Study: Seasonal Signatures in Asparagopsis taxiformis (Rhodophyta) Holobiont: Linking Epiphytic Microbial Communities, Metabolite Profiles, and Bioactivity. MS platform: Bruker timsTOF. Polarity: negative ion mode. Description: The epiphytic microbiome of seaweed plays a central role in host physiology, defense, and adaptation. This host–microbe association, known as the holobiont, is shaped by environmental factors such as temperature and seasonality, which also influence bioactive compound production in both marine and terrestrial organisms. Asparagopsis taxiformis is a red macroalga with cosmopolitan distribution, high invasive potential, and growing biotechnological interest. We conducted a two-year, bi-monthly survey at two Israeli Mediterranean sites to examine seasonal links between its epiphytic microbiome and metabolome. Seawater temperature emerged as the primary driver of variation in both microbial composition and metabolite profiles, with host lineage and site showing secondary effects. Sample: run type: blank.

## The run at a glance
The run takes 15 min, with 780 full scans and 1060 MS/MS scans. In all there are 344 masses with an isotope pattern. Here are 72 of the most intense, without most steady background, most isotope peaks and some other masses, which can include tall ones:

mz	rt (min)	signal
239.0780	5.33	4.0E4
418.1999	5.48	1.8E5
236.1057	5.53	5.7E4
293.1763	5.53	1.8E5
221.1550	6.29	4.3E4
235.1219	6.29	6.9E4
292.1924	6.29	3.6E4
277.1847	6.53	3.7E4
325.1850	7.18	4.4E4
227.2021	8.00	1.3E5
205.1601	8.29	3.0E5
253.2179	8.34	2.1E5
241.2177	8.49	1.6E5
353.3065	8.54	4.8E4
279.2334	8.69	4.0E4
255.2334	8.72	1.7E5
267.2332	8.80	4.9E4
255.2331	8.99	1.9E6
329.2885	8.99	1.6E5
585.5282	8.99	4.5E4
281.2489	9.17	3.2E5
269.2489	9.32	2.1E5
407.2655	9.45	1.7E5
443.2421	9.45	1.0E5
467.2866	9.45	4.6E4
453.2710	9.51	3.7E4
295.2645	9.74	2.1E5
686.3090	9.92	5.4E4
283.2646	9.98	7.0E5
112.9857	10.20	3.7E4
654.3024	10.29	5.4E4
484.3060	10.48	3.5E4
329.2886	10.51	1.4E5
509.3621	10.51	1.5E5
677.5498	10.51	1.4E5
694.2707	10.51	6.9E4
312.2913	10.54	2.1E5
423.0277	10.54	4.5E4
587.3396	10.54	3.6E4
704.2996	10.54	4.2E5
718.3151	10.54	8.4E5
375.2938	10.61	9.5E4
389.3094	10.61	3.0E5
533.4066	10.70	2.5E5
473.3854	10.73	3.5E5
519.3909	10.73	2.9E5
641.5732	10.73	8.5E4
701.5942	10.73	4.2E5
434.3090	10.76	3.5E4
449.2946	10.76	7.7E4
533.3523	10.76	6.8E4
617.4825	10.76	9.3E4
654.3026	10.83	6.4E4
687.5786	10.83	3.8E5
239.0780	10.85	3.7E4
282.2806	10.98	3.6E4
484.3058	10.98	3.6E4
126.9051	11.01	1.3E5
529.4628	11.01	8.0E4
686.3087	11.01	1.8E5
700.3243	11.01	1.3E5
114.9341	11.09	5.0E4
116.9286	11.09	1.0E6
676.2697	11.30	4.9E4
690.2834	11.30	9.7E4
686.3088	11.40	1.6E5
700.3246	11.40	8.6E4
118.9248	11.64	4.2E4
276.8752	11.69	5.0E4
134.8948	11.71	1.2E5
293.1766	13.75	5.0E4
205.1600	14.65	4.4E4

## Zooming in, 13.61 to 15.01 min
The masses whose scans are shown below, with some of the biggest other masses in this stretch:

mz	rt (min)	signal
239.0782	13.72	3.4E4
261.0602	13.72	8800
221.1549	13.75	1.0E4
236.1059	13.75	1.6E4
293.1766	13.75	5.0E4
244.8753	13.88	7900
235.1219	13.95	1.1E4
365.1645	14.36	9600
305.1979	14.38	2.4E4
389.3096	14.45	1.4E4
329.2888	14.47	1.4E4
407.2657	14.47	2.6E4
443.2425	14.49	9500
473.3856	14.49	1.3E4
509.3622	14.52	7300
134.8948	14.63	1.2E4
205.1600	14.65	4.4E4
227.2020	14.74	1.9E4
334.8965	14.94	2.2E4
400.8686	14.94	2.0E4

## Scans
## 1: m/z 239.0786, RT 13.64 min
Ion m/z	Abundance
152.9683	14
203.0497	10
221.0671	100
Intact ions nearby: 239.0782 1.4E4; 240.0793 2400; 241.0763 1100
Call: Ion C8H15O8-, likely [M-H]- of C8H16O8; structure open. This scan alone may not settle the call.
Assigned peaks: m/z 221.0671 C8H13O7- (loss of H2O)

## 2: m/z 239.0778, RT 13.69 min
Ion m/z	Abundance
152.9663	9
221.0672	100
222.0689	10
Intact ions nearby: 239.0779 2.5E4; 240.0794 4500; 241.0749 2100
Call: Ion C8H15O8-, likely [M-H]- of C8H16O8; structure open. This scan alone may not settle the call.
Assigned peaks: m/z 221.0672 C8H13O7- (loss of H2O)

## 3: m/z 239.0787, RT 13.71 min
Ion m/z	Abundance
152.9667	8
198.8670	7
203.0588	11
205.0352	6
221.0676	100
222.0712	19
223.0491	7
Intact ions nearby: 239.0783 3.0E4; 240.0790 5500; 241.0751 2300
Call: Ion C9H11N4O4-, likely [M-H]- of C9H12N4O4; structure open. This scan alone may not settle the call.
Assigned peaks: m/z 221.0676 C9H9N4O3- (loss of H2O)
Chance of each structure for C9H12N4O4 [M-H]-: 9% O=c1[nH][nH]c(=O)c2[nH]c(CCC(O)CO)nc12 (in silico) | 4% CC(CC1(O)C(=NO)CCc2nonc21)=NO | 87% none of these

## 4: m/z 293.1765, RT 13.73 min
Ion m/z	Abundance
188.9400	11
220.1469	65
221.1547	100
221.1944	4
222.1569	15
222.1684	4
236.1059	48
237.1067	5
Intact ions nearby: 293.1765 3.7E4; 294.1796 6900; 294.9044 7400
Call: [M-H]- of C17H26O4; a weak lead is CC(C)(C)C1=CC(O)(CCC(=O)O)C=C(C(C)(C)C)C1=O or something close to it.
Assigned peaks: m/z 220.1469 C14H20O2-• | m/z 221.1547 C14H21O2- (loss of C3H4O2) | m/z 236.1059 C13H16O4-•
Chance of each structure for C17H26O4 [M-H]-: 33% CC(C)(C)C1=CC(O)(CCC(=O)O)C=C(C(C)(C)C)C1=O | 10% 2-(3,5-ditert-butyl-4-hydroxyphenoxy)propanoic acid, CC(Oc1cc(C(C)(C)C)c(O)c(C(C)(C)C)c1)C(=O)O | 57% none of these

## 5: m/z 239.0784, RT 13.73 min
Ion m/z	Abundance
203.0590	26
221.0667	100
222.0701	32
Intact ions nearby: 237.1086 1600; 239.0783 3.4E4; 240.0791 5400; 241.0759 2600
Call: Ion C8H15O8-, likely [M-H]- of C8H16O8; structure open. This scan alone may not settle the call.
Assigned peaks: m/z 221.0667 C8H13O7- (loss of H2O)

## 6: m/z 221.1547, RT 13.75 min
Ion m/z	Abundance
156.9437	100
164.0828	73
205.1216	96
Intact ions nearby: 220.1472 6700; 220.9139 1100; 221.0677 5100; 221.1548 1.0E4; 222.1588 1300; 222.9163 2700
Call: Elutes with scan 4, whose fragments include this mass, so it may be a piece formed before the scan. Without that clue: Ion formula C14H21O2-; adduct and structure open. Possibly formed in the source.

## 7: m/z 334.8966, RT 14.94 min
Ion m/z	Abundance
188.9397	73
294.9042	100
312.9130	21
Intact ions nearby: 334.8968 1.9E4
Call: Likely inorganic or metal-containing ion.

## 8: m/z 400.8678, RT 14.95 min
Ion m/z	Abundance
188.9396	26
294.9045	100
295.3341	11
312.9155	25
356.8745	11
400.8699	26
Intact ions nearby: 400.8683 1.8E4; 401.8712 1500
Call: Likely inorganic or metal-containing ion.

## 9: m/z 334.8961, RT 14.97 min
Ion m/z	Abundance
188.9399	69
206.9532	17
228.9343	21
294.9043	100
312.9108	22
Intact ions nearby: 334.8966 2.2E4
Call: Likely inorganic or metal-containing ion.

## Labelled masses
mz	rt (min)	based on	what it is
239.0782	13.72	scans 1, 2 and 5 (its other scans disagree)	probably C8H16O8 [M-H]-
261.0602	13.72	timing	probably [M+Na-2H]- of the molecule that gives 239.0782 (C8H16O8)
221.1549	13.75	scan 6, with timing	C14H21O2-, probably an in-source fragment of the molecule that gives 293.1766 (tentatively CC(C)(C)C1=CC(O)(CCC(=O)O)C=C(C(C)(C)C)C1=O or an isomer), usually a lab contaminant
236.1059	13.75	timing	probably an in-source fragment of the molecule that gives 293.1766 (tentatively CC(C)(C)C1=CC(O)(CCC(=O)O)C=C(C(C)(C)C)C1=O or an isomer), usually a lab contaminant
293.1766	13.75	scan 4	tentatively CC(C)(C)C1=CC(O)(CCC(=O)O)C=C(C(C)(C)C)C1=O or an isomer, C17H26O4 [M-H]-, usually a lab contaminant
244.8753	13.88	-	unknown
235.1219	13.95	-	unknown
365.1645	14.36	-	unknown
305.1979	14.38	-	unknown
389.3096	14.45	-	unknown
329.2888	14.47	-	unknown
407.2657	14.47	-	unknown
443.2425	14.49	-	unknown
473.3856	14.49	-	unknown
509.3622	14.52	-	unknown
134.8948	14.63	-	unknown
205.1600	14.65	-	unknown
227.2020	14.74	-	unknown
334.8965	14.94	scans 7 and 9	probably an inorganic or metal-containing ion
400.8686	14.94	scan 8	probably an inorganic or metal-containing ion

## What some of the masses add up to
- At 13.72 min, 2 masses probably come from one molecule, C8H16O8: 239.0782 [M-H]- and 261.0602 [M+Na-2H]-.
- At 13.75 min, 3 masses probably come from one molecule, tentatively CC(C)(C)C1=CC(O)(CCC(=O)O)C=C(C(C)(C)C)C1=O or an isomer (C17H26O4), usually a lab contaminant: 293.1766 [M-H]-, 221.1549 fragment and 236.1059 fragment.